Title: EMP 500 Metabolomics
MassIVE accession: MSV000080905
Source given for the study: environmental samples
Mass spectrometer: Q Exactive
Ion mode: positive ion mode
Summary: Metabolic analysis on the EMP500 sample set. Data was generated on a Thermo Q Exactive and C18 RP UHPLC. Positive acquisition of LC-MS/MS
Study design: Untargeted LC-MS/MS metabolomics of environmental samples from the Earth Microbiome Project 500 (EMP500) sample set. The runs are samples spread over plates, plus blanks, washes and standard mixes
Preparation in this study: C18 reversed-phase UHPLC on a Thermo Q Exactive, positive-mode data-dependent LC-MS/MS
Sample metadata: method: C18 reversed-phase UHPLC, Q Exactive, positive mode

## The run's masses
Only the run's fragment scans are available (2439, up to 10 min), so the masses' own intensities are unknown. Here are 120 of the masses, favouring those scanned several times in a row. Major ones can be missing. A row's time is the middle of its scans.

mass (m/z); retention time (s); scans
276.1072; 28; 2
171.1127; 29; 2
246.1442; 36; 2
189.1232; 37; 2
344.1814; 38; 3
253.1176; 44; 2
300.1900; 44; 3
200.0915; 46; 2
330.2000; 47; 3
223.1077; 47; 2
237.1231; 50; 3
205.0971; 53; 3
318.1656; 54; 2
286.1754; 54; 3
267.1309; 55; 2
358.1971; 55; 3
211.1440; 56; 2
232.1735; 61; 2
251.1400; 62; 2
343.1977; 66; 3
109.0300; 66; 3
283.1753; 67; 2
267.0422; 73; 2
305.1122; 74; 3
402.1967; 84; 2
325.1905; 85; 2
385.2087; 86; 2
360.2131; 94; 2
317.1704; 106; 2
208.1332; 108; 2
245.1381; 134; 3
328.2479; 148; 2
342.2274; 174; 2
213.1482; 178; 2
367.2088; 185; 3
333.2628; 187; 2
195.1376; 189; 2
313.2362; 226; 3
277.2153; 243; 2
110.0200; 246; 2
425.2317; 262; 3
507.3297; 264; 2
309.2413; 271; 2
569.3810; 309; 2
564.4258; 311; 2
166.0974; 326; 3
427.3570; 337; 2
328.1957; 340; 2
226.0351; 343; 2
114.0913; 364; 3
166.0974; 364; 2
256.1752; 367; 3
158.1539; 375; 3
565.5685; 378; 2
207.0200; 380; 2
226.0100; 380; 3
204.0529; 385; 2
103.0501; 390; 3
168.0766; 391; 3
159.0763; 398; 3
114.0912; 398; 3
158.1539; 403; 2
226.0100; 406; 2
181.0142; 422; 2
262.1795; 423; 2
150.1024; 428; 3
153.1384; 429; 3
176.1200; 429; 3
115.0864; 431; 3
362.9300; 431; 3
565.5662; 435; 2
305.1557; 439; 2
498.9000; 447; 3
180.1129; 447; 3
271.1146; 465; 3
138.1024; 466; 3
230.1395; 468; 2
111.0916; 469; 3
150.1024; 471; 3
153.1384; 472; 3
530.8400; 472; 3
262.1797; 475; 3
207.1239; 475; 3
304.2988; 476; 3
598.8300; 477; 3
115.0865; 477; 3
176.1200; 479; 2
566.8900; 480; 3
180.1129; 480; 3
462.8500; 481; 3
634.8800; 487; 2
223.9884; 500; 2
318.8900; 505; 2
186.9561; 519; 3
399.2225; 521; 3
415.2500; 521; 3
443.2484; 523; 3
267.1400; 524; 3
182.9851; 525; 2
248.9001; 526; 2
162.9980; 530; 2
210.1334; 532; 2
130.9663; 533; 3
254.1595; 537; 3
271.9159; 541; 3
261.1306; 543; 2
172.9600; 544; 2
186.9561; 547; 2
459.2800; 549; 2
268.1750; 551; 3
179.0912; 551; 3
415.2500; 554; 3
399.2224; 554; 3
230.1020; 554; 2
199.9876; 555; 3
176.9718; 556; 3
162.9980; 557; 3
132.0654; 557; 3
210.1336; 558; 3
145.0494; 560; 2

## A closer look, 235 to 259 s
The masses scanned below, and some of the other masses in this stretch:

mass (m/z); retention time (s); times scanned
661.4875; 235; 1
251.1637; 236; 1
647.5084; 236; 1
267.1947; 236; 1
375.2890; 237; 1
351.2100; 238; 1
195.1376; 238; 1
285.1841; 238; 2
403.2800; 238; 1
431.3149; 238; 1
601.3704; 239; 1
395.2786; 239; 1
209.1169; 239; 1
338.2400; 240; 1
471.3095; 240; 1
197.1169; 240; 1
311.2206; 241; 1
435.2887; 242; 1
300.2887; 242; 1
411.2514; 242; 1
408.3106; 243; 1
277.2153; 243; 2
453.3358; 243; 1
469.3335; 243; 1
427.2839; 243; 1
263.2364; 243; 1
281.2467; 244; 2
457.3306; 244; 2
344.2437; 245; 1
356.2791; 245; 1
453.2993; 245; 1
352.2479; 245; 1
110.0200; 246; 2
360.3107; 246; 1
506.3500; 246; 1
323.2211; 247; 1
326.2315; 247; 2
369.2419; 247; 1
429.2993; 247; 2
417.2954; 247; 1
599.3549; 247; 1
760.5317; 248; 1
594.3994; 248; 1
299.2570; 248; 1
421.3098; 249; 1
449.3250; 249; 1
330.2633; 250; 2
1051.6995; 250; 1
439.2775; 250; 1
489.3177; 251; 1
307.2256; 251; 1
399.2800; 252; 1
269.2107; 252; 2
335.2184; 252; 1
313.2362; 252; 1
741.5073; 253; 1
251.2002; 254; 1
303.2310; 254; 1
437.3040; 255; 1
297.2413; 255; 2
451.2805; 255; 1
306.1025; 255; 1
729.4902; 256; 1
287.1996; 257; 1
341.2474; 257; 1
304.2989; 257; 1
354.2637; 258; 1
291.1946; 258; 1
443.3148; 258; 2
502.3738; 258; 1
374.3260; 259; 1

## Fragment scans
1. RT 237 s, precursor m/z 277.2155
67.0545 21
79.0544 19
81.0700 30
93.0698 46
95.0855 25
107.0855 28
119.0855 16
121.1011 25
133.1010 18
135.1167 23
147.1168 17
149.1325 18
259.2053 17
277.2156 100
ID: Composition C18H29O2+; not identified further.
Annotated peaks:
- 277.2156 C18H29O2+ precursor
- 259.2053 C18H27O+
- 149.1325 C11H17+
- 147.1168 C11H15+
- 135.1167 C10H15+
- 133.1010 C10H13+
- 121.1011 C9H13+
- 119.0855 C9H11+
- 107.0855 C8H11+
- 95.0855 C7H11+
- 93.0698 C7H9+
- 81.0700 C6H9+
- 79.0544 C6H7+
- 67.0545 C5H7+

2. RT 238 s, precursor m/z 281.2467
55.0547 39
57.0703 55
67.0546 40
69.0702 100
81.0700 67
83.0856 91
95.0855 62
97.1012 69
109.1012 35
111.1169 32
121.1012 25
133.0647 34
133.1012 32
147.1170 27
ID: Composition C18H33O2+; not identified further. Likely class: Fatty Acyls.
Annotated peaks:
- 147.1170 C11H15+
- 133.1012 C10H13+
- 121.1012 C9H13+
- 111.1169 C8H15+
- 109.1012 C8H13+
- 97.1012 C7H13+
- 95.0855 C7H11+
- 83.0856 C6H11+
- 81.0700 C6H9+
- 69.0702 C5H9+
- 67.0546 C5H7+
- 57.0703 C4H9+
- 55.0547 C4H7+

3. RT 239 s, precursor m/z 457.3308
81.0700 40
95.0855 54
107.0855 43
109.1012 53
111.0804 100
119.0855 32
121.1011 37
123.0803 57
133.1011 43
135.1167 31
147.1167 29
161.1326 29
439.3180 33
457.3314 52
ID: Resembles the [M+H]+ spectrum of Ergosterol peroxide (CC(C)C(C)C=CC(C)C1CCC2C1(C)CCC1C23C=CC2(CC(O)CCC12C)OO3, m/z 429.3363); the precursor differs by +CO. Ion C29H45O4+, neutral C29H44O4. The link is tentative.
Annotated peaks:
- 457.3314 C29H45O4+ precursor
- 439.3180 C29H43O3+
- 161.1326 C12H17+
- 147.1167 C11H15+
- 135.1167 C10H15+
- 133.1011 C10H13+
- 123.0803 C8H11O+
- 121.1011 C9H13+
- 119.0855 C9H11+
- 111.0804 C7H11O+
- 109.1012 C8H13+
- 107.0855 C8H11+
- 95.0855 C7H11+
- 81.0700 C6H9+

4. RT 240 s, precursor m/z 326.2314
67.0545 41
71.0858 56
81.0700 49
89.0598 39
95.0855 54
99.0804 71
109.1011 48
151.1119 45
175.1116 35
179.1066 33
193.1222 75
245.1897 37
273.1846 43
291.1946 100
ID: Composition C18H32NO4+; not identified further.
Annotated peaks:
- 291.1946 C18H27O3+
- 273.1846 C18H25O2+
- 245.1897 C17H25O+
- 193.1222 C12H17O2+
- 179.1066 C11H15O2+
- 175.1116 C12H15O+
- 151.1119 C10H15O+
- 109.1011 C8H13+
- 99.0804 C6H11O+
- 95.0855 C7H11+
- 81.0700 C6H9+
- 71.0858 C5H11+
- 67.0545 C5H7+

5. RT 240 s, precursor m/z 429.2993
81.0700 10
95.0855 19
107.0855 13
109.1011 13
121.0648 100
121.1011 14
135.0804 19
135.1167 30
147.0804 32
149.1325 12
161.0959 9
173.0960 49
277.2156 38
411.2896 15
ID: Ion C27H41O4+, likely [M+H]+ of C27H40O4; structure open. Likely class: Steroids and steroid derivatives.
Annotated peaks:
- 411.2896 C27H39O3+
- 277.2156 C18H29O2+
- 173.0960 C12H13O+
- 161.0959 C11H13O+
- 149.1325 C11H17+
- 147.0804 C10H11O+
- 135.1167 C10H15+
- 135.0804 C9H11O+
- 121.1011 C9H13+
- 121.0648 C8H9O+
- 109.1011 C8H13+
- 107.0855 C8H11+
- 95.0855 C7H11+
- 81.0700 C6H9+

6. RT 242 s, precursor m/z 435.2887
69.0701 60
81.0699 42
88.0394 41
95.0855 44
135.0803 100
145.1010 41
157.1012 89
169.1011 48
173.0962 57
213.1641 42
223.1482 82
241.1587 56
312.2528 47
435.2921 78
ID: Ion formula probably C29H39O3+.
Annotated peaks:
- 435.2921 C29H39O3+ precursor
- 241.1587 C17H21O+
- 223.1482 C17H19+
- 213.1641 C16H21+
- 173.0962 C12H13O+
- 169.1011 C13H13+
- 157.1012 C12H13+
- 145.1010 C11H13+
- 135.0803 C9H11O+
- 95.0855 C7H11+
- 81.0699 C6H9+
- 69.0701 C5H9+

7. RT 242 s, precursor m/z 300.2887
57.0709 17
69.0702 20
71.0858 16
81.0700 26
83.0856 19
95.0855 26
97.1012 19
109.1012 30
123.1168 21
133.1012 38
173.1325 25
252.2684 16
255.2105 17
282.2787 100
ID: Ion C18H38NO2+, likely [M+H]+ of C18H37NO2; structure open.
Annotated peaks:
- 282.2787 C18H36NO+
- 252.2684 C17H34N+
- 133.1012 C10H13+
- 123.1168 C9H15+
- 109.1012 C8H13+
- 97.1012 C7H13+
- 95.0855 C7H11+
- 83.0856 C6H11+
- 81.0700 C6H9+
- 71.0858 C5H11+
- 69.0702 C5H9+
- 57.0709 C4H9+

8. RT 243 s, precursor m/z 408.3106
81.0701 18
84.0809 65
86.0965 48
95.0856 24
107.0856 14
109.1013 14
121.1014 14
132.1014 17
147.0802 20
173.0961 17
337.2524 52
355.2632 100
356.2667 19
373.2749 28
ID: Composition C24H42NO4+; not identified further.
Annotated peaks:
- 373.2749 C24H37O3+
- 355.2632 C24H35O2+
- 337.2524 C24H33O+
- 173.0961 C12H13O+
- 147.0802 C10H11O+
- 121.1014 C9H13+
- 109.1013 C8H13+
- 107.0856 C8H11+
- 95.0856 C7H11+
- 81.0701 C6H9+

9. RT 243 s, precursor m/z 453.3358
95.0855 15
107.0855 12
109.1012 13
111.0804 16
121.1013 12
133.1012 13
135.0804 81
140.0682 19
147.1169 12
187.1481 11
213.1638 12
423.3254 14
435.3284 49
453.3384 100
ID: Composition C30H45O3+; not identified further. Likely class: Prenol lipids.
Annotated peaks:
- 453.3384 C30H45O3+ precursor
- 423.3254 C29H43O2+
- 213.1638 C16H21+
- 187.1481 C14H19+
- 147.1169 C11H15+
- 135.0804 C9H11O+
- 133.1012 C10H13+
- 121.1013 C9H13+
- 111.0804 C7H11O+
- 109.1012 C8H13+
- 107.0855 C8H11+
- 95.0855 C7H11+
Chance of each structure for C30H44O3 [M+H]+:
- CC(=CC=CC(C)C1CCC2(C)C3CCC4C(C)(C)C(=O)CCC45CC35CCC12C)C(=O)O: 0.07
- CC1(C)CCC2(CO)CCC3(C)C(=CC(=O)C4C5(C)C=CC(=O)C(C)(C)C5CCC43C)C2C1: 0.06
- not listed: 0.87

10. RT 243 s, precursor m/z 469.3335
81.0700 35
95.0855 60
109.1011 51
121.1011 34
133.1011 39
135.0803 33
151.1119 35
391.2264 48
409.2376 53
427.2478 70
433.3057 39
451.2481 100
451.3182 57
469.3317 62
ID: Ion formula probably C30H45O4+. Another ion of the same compound would help confirm this.
Annotated peaks:
- 469.3317 C30H45O4+ precursor
- 451.3182 C30H43O3+
- 151.1119 C10H15O+
- 135.0803 C9H11O+
- 133.1011 C10H13+
- 121.1011 C9H13+
- 109.1011 C8H13+
- 95.0855 C7H11+
- 81.0700 C6H9+

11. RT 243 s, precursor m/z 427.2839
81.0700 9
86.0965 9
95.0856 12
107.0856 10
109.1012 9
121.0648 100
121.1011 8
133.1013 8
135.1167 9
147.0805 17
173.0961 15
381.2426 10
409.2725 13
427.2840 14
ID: Composition C27H39O4+; not identified further. Likely class: Steroids and steroid derivatives.
Annotated peaks:
- 427.2840 C27H39O4+ precursor
- 409.2725 C27H37O3+
- 381.2426 C25H33O3+
- 173.0961 C12H13O+
- 147.0805 C10H11O+
- 135.1167 C10H15+
- 133.1013 C10H13+
- 121.1011 C9H13+
- 121.0648 C8H9O+
- 109.1012 C8H13+
- 107.0856 C8H11+
- 95.0856 C7H11+
- 81.0700 C6H9+

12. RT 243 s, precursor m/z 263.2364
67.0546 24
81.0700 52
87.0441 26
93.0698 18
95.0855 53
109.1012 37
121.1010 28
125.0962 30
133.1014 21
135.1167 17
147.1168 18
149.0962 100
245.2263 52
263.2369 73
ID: Composition C18H31O+; not identified further.
Annotated peaks:
- 263.2369 C18H31O+ precursor
- 245.2263 C18H29+
- 149.0962 C10H13O+
- 147.1168 C11H15+
- 135.1167 C10H15+
- 133.1014 C10H13+
- 125.0962 C8H13O+
- 121.1010 C9H13+
- 109.1012 C8H13+
- 95.0855 C7H11+
- 93.0698 C7H9+
- 81.0700 C6H9+
- 67.0546 C5H7+

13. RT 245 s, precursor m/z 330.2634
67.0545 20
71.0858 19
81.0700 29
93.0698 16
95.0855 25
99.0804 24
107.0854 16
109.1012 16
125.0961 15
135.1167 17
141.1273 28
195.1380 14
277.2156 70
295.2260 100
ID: Ion C18H36NO4+, likely [M+NH4]+ of C18H32O4; structure open.
Annotated peaks:
- 295.2260 C18H31O3+
- 277.2156 C18H29O2+
- 141.1273 C9H17O+
- 135.1167 C10H15+
- 125.0961 C8H13O+
- 109.1012 C8H13+
- 107.0854 C8H11+
- 99.0804 C6H11O+
- 95.0855 C7H11+
- 93.0698 C7H9+
- 81.0700 C6H9+
- 71.0858 C5H11+
- 67.0545 C5H7+

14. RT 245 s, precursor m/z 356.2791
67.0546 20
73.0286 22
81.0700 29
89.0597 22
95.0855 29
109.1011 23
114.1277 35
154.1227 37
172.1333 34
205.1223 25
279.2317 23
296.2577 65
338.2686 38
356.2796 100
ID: Composition C20H38NO4+; not identified further.
Annotated peaks:
- 356.2796 C20H38NO4+ precursor
- 338.2686 C20H36NO3+
- 296.2577 C18H34NO2+
- 279.2317 C18H31O2+
- 172.1333 C9H18NO2+
- 154.1227 C9H16NO+
- 114.1277 C7H16N+
- 109.1011 C8H13+
- 95.0855 C7H11+
- 81.0700 C6H9+
- 73.0286 C3H5O2+
- 67.0546 C5H7+

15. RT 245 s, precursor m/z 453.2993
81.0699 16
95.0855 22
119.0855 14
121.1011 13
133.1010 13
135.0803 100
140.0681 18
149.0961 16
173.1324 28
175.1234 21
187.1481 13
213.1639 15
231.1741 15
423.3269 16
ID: Ion formula probably C29H41O4+.
Annotated peaks:
- 231.1741 C16H23O+
- 213.1639 C16H21+
- 187.1481 C14H19+
- 173.1324 C13H17+
- 149.0961 C10H13O+
- 135.0803 C9H11O+
- 133.1010 C10H13+
- 121.1011 C9H13+
- 119.0855 C9H11+
- 95.0855 C7H11+
- 81.0699 C6H9+

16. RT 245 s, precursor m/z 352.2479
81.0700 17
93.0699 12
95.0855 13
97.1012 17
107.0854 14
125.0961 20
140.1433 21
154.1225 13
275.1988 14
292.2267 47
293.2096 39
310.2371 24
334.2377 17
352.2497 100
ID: Composition C20H34NO4+; not identified further.
Annotated peaks:
- 352.2497 C20H34NO4+ precursor
- 334.2377 C20H32NO3+
- 310.2371 C18H32NO3+
- 293.2096 C18H29O3+
- 292.2267 C18H30NO2+
- 275.1988 C18H27O2+
- 154.1225 C9H16NO+
- 140.1433 C9H18N+
- 125.0961 C8H13O+
- 107.0854 C8H11+
- 97.1012 C7H13+
- 95.0855 C7H11+
- 93.0699 C7H9+
- 81.0700 C6H9+

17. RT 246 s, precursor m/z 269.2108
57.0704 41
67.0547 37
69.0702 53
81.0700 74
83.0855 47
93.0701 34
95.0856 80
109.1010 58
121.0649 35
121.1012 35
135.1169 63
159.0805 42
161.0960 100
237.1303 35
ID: Composition C16H29O3+; not identified further.
Annotated peaks:
- 135.1169 C10H15+
- 121.1012 C9H13+
- 121.0649 C8H9O+
- 109.1010 C8H13+
- 95.0856 C7H11+
- 93.0701 C7H9+
- 83.0855 C6H11+
- 81.0700 C6H9+
- 69.0702 C5H9+
- 67.0547 C5H7+
- 57.0704 C4H9+

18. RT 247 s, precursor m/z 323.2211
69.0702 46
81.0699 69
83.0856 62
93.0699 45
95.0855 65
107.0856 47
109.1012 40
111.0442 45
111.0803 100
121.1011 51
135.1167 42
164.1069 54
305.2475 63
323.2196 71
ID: Composition C19H31O4+; not identified further.
Annotated peaks:
- 323.2196 C19H31O4+ precursor
- 135.1167 C10H15+
- 121.1011 C9H13+
- 111.0803 C7H11O+
- 111.0442 C6H7O2+
- 109.1012 C8H13+
- 107.0856 C8H11+
- 95.0855 C7H11+
- 93.0699 C7H9+
- 83.0856 C6H11+
- 81.0699 C6H9+
- 69.0702 C5H9+

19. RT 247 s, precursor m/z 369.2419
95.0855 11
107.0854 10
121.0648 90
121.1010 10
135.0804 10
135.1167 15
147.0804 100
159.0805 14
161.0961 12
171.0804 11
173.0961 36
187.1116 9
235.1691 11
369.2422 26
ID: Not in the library, but it fragments like testolactone (CC12CCC3C(CC=C4CC(=O)C=CC43C)C1CCC(=O)O2) offset by +68.0626 = +C5H8. That gives C24H32O3 ([M+H]+). The formula is firmer than the structure.
Annotated peaks:
- 369.2422 C24H33O3+ precursor
- 235.1691 C15H23O2+
- 187.1116 C13H15O+
- 173.0961 C12H13O+
- 171.0804 C12H11O+
- 161.0961 C11H13O+
- 159.0805 C11H11O+
- 147.0804 C10H11O+
- 135.0804 C9H11O+
- 121.1010 C9H13+
- 121.0648 C8H9O+
- 107.0854 C8H11+
- 95.0855 C7H11+

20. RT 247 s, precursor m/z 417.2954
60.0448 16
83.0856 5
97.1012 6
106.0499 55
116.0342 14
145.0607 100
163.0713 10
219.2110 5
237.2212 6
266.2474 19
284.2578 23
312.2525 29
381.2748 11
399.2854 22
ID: Ion C21H41N2O6+, likely [M+H]+ of C21H40N2O6; structure open. Likely class: Carboxylic acids and derivatives.
Annotated peaks:
- 399.2854 C21H39N2O5+
- 381.2748 C21H37N2O4+
- 312.2525 C18H34NO3+
- 284.2578 C17H34NO2+
- 266.2474 C17H32NO+
- 237.2212 C16H29O+
- 219.2110 C16H27+
- 163.0713 C5H11N2O4+
- 145.0607 C5H9N2O3+
- 116.0342 C4H6NO3+
- 106.0499 C3H8NO3+
- 97.1012 C7H13+
- 83.0856 C6H11+
- 60.0448 C2H6NO+
Chance of each structure for C21H40N2O6 [M+H]+:
- CCCCCCCCCCCCCC(O)CC(=O)NCC(=O)NC(CO)C(=O)O (in silico): 0.15
- CC(C)CCCCCCCCCCC(O)CC(=O)NCC(=O)NC(CO)C(=O)O (in silico): 0.06
- not listed: 0.79

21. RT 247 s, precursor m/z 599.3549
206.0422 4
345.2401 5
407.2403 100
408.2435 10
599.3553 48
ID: Ion formula probably C33H52NaO8+.
Annotated peaks:
- 599.3553 C33H52NaO8+ precursor
- 345.2401 C20H34NaO3+

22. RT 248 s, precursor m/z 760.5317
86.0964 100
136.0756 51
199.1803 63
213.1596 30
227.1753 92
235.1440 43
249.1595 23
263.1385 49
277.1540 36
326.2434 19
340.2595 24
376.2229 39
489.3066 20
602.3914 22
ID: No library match. No confident formula. By mass alone: 86.0964 C5H12N+. Often a marker: 86.0964 (leucine or isoleucine immonium); isomers are possible.

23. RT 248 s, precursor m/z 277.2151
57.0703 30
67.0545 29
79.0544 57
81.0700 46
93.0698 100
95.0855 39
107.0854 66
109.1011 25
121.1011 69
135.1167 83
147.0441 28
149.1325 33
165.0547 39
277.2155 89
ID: Composition C18H29O2+; not identified further.
Annotated peaks:
- 277.2155 C18H29O2+ precursor
- 149.1325 C11H17+
- 135.1167 C10H15+
- 121.1011 C9H13+
- 109.1011 C8H13+
- 107.0854 C8H11+
- 95.0855 C7H11+
- 93.0698 C7H9+
- 81.0700 C6H9+
- 79.0544 C6H7+
- 67.0545 C5H7+
- 57.0703 C4H9+

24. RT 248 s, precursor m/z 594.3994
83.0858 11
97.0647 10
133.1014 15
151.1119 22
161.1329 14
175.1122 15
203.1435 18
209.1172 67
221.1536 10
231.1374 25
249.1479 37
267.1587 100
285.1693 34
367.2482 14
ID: Ion C33H56NO8+, likely [M+NH4]+ of C33H52O8; structure open.
Annotated peaks:
- 367.2482 C21H35O5+
- 285.1693 C15H25O5+
- 267.1587 C15H23O4+
- 249.1479 C15H21O3+
- 231.1374 C15H19O2+
- 221.1536 C14H21O2+
- 209.1172 C12H17O3+
- 203.1435 C14H19O+
- 175.1122 C12H15O+
- 161.1329 C12H17+
- 151.1119 C10H15O+
- 133.1014 C10H13+
- 97.0647 C6H9O+
- 83.0858 C6H11+
Chance of each structure for C33H55NO8 [M+H]+:
- Discodermolide, C=CC=CC(C)C(OC(N)=O)C(C)C(O)C(C)CC(C)=CC(C)C(O)C(C)C=CC(O)CC1OC(=O)C(C)C(O)C1C: 0.10
- not listed: 0.90

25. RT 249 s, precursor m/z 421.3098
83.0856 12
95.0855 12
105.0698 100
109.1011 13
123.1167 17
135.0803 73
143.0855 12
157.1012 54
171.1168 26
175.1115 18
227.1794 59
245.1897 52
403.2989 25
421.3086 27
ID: Comes out with scan 3, and the two masses fit one molecule, C29H44O4, as [M+H]+ there and [M+H-2H2O]+ here. The ion is then C29H41O2+.
Annotated peaks:
- 421.3086 C29H41O2+ precursor
- 403.2989 C29H39O+
- 245.1897 C17H25O+
- 227.1794 C17H23+
- 175.1115 C12H15O+
- 171.1168 C13H15+
- 157.1012 C12H13+
- 143.0855 C11H11+
- 135.0803 C9H11O+
- 123.1167 C9H15+
- 109.1011 C8H13+
- 105.0698 C8H9+
- 95.0855 C7H11+
- 83.0856 C6H11+

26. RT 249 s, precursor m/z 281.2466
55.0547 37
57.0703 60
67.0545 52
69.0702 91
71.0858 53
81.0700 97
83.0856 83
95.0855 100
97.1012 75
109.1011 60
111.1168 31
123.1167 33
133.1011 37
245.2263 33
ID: Composition C18H33O2+; not identified further. Likely class: Fatty Acyls.
Annotated peaks:
- 245.2263 C18H29+
- 133.1011 C10H13+
- 123.1167 C9H15+
- 111.1168 C8H15+
- 109.1011 C8H13+
- 97.1012 C7H13+
- 95.0855 C7H11+
- 83.0856 C6H11+
- 81.0700 C6H9+
- 71.0858 C5H11+
- 69.0702 C5H9+
- 67.0545 C5H7+
- 57.0703 C4H9+
- 55.0547 C4H7+

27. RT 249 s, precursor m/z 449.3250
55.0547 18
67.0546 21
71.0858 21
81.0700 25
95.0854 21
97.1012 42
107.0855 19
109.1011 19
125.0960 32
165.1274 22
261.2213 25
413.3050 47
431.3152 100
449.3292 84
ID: Composition C27H45O5+; not identified further.
Annotated peaks:
- 449.3292 C27H45O5+ precursor
- 431.3152 C27H43O4+
- 413.3050 C27H41O3+
- 261.2213 C18H29O+
- 165.1274 C11H17O+
- 125.0960 C8H13O+
- 109.1011 C8H13+
- 107.0855 C8H11+
- 97.1012 C7H13+
- 95.0854 C7H11+
- 81.0700 C6H9+
- 71.0858 C5H11+
- 67.0546 C5H7+
- 55.0547 C4H7+

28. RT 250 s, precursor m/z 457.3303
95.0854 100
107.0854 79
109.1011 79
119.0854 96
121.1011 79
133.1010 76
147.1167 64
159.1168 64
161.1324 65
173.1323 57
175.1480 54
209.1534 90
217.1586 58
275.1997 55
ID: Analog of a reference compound (CC(=CCCC(C)C1CCC2(C)C3=CCC4C(C)(C)C(=O)CCC4(C)C3CCC12C)C(=O)O); mass difference +1.9793, +O -CH2. That gives C29H44O4 ([M+H]+). The formula is firmer than the structure.
Annotated peaks:
- 217.1586 C15H21O+
- 209.1534 C13H21O2+
- 175.1480 C13H19+
- 173.1323 C13H17+
- 161.1324 C12H17+
- 159.1168 C12H15+
- 147.1167 C11H15+
- 133.1010 C10H13+
- 121.1011 C9H13+
- 119.0854 C9H11+
- 109.1011 C8H13+
- 107.0854 C8H11+
- 95.0854 C7H11+

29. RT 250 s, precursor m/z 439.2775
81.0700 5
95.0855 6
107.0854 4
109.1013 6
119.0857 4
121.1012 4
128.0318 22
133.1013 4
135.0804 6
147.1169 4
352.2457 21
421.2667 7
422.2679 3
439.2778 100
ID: Comes out with scan 20, and together they fit one molecule, C21H40N2O6, as [M+H]+ there and [M+Na]+ here. So this ion is probably C21H40N2NaO6+.
Annotated peaks:
- 439.2778 C21H40N2NaO6+ precursor
- 421.2667 C21H38N2NaO5+
- 352.2457 C18H35NNaO4+
- 147.1169 C11H15+
- 135.0804 C9H11O+
- 133.1013 C10H13+
- 128.0318 C3H7NNaO3+
- 121.1012 C9H13+
- 119.0857 C9H11+
- 109.1013 C8H13+
- 107.0854 C8H11+
- 95.0855 C7H11+
- 81.0700 C6H9+
Chance of each structure for C21H40N2O6 [M+Na]+:
- CCCCCCCCCCCCCC(O)CC(=O)NCC(=O)NC(CO)C(=O)O (in silico): 0.09
- CC(C)CCCCCCCCCCC(O)CC(=O)NCC(=O)NC(CO)C(=O)O (in silico): 0.07
- not listed: 0.84

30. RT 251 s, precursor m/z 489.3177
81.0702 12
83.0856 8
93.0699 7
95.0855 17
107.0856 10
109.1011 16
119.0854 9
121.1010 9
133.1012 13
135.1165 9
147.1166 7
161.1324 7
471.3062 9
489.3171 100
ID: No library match. Tentative formulas, best first: C29H45O6+ 0.65; C24H45N2O8+ 0.17; C27H46NaO6+ 0.12. Assuming C29H45O6+: assigned product ions: 161.1324 C12H17+, 147.1166 C11H15+, 135.1165 C10H15+, 133.1012 C10H13+, 121.1010 C9H13+, 119.0854 C9H11+, 109.1011 C8H13+, 107.0856 C8H11+, 95.0855 C7H11+, 93.0699 C7H9+, 83.0856 C6H11+, 81.0702 C6H9+. Precursor loses H2O to 471.3062.

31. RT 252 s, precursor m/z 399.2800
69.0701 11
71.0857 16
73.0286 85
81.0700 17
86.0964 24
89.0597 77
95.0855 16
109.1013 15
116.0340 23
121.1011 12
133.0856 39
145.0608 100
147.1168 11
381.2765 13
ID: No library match. No confident formula. By mass alone: 147.1168 C11H15+, 145.0608 C5H9N2O3+, 121.1011 C9H13+, 116.0340 C4H6NO3+, 109.1013 C8H13+, 95.0855 C7H11+, 89.0597 C4H9O2+, 86.0964 C5H12N+, 81.0700 C6H9+, 73.0286 C3H5O2+, 71.0857 C5H11+, 69.0701 C5H9+. Often a marker: 89.0597 (polyethylene glycol unit), 86.0964 (leucine or isoleucine immonium); isomers are possible.

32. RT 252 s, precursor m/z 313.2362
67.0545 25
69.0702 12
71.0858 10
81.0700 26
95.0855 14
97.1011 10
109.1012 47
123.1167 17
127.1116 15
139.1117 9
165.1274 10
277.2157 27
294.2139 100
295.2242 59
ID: Appears at about the same time as scan 13, and together they fit one molecule, C18H32O4, as [M+NH4]+ there and [M+H]+ here. So this ion is probably C18H33O4+.
Annotated peaks:
- 277.2157 C18H29O2+
- 165.1274 C11H17O+
- 139.1117 C9H15O+
- 127.1116 C8H15O+
- 123.1167 C9H15+
- 109.1012 C8H13+
- 97.1011 C7H13+
- 95.0855 C7H11+
- 81.0700 C6H9+
- 71.0858 C5H11+
- 69.0702 C5H9+
- 67.0545 C5H7+

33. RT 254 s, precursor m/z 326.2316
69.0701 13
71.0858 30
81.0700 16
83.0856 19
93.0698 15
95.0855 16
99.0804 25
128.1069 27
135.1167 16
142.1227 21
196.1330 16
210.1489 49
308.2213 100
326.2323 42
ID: Composition C18H32NO4+; not identified further.
Annotated peaks:
- 326.2323 C18H32NO4+ precursor
- 308.2213 C18H30NO3+
- 210.1489 C12H20NO2+
- 196.1330 C11H18NO2+
- 142.1227 C8H16NO+
- 135.1167 C10H15+
- 128.1069 C7H14NO+
- 99.0804 C6H11O+
- 95.0855 C7H11+
- 93.0698 C7H9+
- 83.0856 C6H11+
- 81.0700 C6H9+
- 71.0858 C5H11+
- 69.0701 C5H9+

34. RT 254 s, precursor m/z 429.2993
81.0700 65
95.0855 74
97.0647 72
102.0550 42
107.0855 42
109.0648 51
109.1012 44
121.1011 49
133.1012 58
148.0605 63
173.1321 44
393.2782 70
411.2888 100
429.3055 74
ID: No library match. No confident formula. Precursor loses H2O to 411.2888, 2 H2O to 393.2782. By mass alone: 173.1321 C13H17+, 133.1012 C10H13+, 121.1011 C9H13+, 109.1012 C8H13+, 107.0855 C8H11+, 102.0550 C4H8NO2+, 95.0855 C7H11+, 81.0700 C6H9+.

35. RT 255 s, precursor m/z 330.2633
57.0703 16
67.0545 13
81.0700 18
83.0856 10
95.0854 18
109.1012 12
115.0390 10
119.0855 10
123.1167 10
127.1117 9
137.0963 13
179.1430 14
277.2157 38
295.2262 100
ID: Composition C18H36NO4+; not identified further.
Annotated peaks:
- 295.2262 C18H31O3+
- 277.2157 C18H29O2+
- 179.1430 C12H19O+
- 137.0963 C9H13O+
- 127.1117 C8H15O+
- 123.1167 C9H15+
- 119.0855 C9H11+
- 115.0390 C5H7O3+
- 109.1012 C8H13+
- 95.0854 C7H11+
- 83.0856 C6H11+
- 81.0700 C6H9+
- 67.0545 C5H7+
- 57.0703 C4H9+

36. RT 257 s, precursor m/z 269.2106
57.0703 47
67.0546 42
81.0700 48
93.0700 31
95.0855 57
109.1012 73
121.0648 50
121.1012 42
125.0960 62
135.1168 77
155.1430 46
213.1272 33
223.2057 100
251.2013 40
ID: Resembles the [M+H-H2O]+ spectrum of 8-hydroxy-8-(3-octyloxiran-2-yl)octanoic acid (CCCCCCCCC1OC1C(O)CCCCCCC(=O)O, m/z 297.2424); the precursor differs by -C2H4. That gives C16H29O3+. Treat the relationship as a lead only.
Annotated peaks:
- 251.2013 C16H27O2+
- 223.2057 C15H27O+
- 155.1430 C10H19O+
- 135.1168 C10H15+
- 125.0960 C8H13O+
- 121.1012 C9H13+
- 121.0648 C8H9O+
- 109.1012 C8H13+
- 95.0855 C7H11+
- 93.0700 C7H9+
- 81.0700 C6H9+
- 67.0546 C5H7+
- 57.0703 C4H9+

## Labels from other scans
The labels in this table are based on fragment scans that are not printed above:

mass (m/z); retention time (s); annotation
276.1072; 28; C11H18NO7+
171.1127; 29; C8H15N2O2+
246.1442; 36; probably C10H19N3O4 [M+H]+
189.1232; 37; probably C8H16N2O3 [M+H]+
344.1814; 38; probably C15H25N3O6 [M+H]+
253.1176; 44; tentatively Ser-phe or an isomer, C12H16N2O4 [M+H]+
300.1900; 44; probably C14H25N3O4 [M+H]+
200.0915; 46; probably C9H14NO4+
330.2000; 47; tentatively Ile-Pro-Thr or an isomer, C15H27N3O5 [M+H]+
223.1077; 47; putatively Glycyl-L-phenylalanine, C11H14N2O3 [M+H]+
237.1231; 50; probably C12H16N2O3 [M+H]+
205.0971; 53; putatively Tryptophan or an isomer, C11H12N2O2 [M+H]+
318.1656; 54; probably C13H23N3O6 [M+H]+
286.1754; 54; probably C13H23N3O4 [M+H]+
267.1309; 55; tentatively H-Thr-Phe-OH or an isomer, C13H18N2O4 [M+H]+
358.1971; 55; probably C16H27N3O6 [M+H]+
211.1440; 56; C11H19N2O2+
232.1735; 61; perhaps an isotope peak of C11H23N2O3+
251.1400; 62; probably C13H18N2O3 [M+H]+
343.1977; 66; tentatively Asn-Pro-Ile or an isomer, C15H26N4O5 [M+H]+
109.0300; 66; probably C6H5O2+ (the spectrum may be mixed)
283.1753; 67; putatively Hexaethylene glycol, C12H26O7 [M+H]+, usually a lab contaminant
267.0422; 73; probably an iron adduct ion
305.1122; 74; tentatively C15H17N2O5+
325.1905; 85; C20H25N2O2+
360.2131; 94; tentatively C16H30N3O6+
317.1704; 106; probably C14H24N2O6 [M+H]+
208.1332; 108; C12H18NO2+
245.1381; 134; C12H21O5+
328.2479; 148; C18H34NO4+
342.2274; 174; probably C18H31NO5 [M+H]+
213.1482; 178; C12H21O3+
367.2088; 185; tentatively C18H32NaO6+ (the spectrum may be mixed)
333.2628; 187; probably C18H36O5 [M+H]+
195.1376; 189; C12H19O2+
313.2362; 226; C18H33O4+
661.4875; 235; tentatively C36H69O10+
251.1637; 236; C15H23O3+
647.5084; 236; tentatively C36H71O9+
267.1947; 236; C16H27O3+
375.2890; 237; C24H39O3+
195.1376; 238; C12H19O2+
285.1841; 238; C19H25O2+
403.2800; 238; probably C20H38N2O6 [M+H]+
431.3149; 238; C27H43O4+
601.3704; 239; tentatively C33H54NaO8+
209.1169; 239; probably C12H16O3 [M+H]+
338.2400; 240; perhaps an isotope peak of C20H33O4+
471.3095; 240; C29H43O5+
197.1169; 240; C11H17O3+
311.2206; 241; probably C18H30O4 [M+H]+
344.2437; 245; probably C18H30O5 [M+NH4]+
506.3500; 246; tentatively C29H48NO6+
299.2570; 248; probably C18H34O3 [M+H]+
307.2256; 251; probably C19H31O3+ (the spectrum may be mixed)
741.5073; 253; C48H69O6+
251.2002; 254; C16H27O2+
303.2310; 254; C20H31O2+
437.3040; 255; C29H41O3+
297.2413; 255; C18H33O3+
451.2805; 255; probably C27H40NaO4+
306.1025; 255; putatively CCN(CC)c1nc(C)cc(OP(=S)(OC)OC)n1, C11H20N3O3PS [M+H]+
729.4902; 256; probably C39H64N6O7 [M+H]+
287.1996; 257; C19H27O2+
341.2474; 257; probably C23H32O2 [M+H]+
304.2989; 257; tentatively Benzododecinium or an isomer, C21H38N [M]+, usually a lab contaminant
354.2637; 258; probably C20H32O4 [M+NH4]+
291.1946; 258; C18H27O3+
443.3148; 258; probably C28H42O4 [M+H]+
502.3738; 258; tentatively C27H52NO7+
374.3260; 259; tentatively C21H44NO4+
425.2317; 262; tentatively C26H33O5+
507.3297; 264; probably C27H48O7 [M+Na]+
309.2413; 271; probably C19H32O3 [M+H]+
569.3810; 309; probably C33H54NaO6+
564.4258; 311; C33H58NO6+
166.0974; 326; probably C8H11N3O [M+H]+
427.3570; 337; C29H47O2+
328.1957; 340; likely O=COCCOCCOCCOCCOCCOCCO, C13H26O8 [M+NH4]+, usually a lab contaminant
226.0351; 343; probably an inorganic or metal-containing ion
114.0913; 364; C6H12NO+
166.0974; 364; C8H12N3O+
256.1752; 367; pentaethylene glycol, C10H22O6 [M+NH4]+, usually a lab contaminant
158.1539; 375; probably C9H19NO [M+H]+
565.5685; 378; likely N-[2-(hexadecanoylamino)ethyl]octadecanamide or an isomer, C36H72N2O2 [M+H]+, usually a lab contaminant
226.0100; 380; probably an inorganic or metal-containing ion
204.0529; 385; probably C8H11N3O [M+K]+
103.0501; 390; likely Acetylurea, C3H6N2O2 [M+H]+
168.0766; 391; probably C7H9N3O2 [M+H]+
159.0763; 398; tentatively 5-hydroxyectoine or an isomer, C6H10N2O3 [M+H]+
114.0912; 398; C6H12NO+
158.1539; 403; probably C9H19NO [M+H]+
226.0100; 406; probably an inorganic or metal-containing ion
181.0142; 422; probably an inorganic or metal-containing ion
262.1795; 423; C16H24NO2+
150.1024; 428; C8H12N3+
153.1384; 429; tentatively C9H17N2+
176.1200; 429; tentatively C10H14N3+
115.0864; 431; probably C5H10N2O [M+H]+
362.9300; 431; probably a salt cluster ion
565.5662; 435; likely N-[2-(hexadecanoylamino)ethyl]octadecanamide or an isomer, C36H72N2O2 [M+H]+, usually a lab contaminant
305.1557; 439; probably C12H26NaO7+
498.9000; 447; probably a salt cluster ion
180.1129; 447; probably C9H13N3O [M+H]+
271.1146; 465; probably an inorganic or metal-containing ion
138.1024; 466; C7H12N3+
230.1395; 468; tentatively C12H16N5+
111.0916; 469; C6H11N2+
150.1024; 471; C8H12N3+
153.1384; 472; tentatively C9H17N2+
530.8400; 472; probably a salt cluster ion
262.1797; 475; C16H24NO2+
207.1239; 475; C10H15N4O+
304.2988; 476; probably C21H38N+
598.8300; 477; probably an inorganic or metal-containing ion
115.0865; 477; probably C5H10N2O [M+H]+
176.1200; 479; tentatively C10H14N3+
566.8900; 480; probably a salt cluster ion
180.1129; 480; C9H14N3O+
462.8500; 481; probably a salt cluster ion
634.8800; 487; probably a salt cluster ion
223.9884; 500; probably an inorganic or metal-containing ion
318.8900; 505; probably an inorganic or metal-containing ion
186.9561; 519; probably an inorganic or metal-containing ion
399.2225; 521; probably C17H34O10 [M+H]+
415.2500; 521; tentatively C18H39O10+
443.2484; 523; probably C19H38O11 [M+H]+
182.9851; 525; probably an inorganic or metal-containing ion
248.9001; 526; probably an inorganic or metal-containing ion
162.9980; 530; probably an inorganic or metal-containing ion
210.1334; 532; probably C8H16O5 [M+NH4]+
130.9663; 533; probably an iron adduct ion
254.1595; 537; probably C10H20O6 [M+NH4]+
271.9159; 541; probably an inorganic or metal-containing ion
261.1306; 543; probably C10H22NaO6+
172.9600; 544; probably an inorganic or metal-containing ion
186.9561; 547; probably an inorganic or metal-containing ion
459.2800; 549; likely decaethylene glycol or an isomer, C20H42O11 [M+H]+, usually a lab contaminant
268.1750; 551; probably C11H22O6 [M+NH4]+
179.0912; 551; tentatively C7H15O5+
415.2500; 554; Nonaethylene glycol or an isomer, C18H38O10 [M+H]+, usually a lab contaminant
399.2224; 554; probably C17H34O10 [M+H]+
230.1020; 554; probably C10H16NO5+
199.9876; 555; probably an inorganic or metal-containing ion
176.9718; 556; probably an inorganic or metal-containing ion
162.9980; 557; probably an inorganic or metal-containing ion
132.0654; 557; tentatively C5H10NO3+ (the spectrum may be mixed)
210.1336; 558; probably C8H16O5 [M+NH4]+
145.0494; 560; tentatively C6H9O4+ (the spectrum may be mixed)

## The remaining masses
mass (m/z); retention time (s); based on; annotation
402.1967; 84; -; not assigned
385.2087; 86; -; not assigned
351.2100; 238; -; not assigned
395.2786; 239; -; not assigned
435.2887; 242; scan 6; tentatively C29H39O3+
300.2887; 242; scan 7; probably C18H37NO2 [M+H]+
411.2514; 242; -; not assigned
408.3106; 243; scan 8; C24H42NO4+
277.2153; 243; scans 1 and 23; C18H29O2+
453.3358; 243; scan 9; C30H45O3+
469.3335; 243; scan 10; tentatively C30H45O4+
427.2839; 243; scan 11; C27H39O4+
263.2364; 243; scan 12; C18H31O+
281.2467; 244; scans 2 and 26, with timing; probably [M+H-H2O]+ of the molecule that gives 299.2570 (C18H34O3)
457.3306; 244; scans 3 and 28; probably C29H44O4 [M+H]+
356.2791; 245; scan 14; C20H38NO4+
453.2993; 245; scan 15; tentatively C29H41O4+
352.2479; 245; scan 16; C20H34NO4+
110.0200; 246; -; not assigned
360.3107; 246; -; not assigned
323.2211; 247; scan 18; C19H31O4+
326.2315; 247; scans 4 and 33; C18H32NO4+
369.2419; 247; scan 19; probably C24H32O3 [M+H]+
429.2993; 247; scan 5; probably C27H40O4 [M+H]+
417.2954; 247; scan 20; probably C21H40N2O6 [M+H]+
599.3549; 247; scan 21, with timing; probably [M+Na]+ of the molecule that gives 594.3994 (C33H52O8)
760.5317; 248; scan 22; not assigned
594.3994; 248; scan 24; probably C33H52O8 [M+NH4]+
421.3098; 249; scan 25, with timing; probably [M+H-2H2O]+ of the molecule that gives 457.3306 (C29H44O4)
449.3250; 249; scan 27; C27H45O5+
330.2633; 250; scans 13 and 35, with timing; probably [M+NH4]+ of the molecule that gives 313.2362 (C18H32O4)
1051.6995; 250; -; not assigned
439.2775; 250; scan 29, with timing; probably [M+Na]+ of the molecule that gives 417.2954 (C21H40N2O6)
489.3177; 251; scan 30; not assigned
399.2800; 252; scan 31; not assigned
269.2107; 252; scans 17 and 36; C16H29O3+
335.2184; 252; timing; probably [M+Na]+ of the molecule that gives 313.2362 (C18H32O4)
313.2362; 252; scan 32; probably C18H32O4 [M+H]+
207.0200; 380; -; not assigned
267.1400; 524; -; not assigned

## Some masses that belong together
- At 244 s, 2 masses probably come from one molecule, C29H44O4: 457.3306 [M+H]+ and 421.3098 [M+H-2H2O]+.
- At 247 s, 2 masses probably come from one molecule, C21H40N2O6: 417.2954 [M+H]+ and 439.2775 [M+Na]+.
- At 248 s, 2 masses probably come from one molecule, C33H52O8: 594.3994 [M+NH4]+ and 599.3549 [M+Na]+.
- At 248 s, 2 masses probably come from one molecule, C18H34O3: 299.2570 [M+H]+ and 281.2467 [M+H-H2O]+.
- At 252 s, 3 masses probably come from one molecule, C18H32O4: 313.2362 [M+H]+, 335.2184 [M+Na]+ and 330.2633 [M+NH4]+.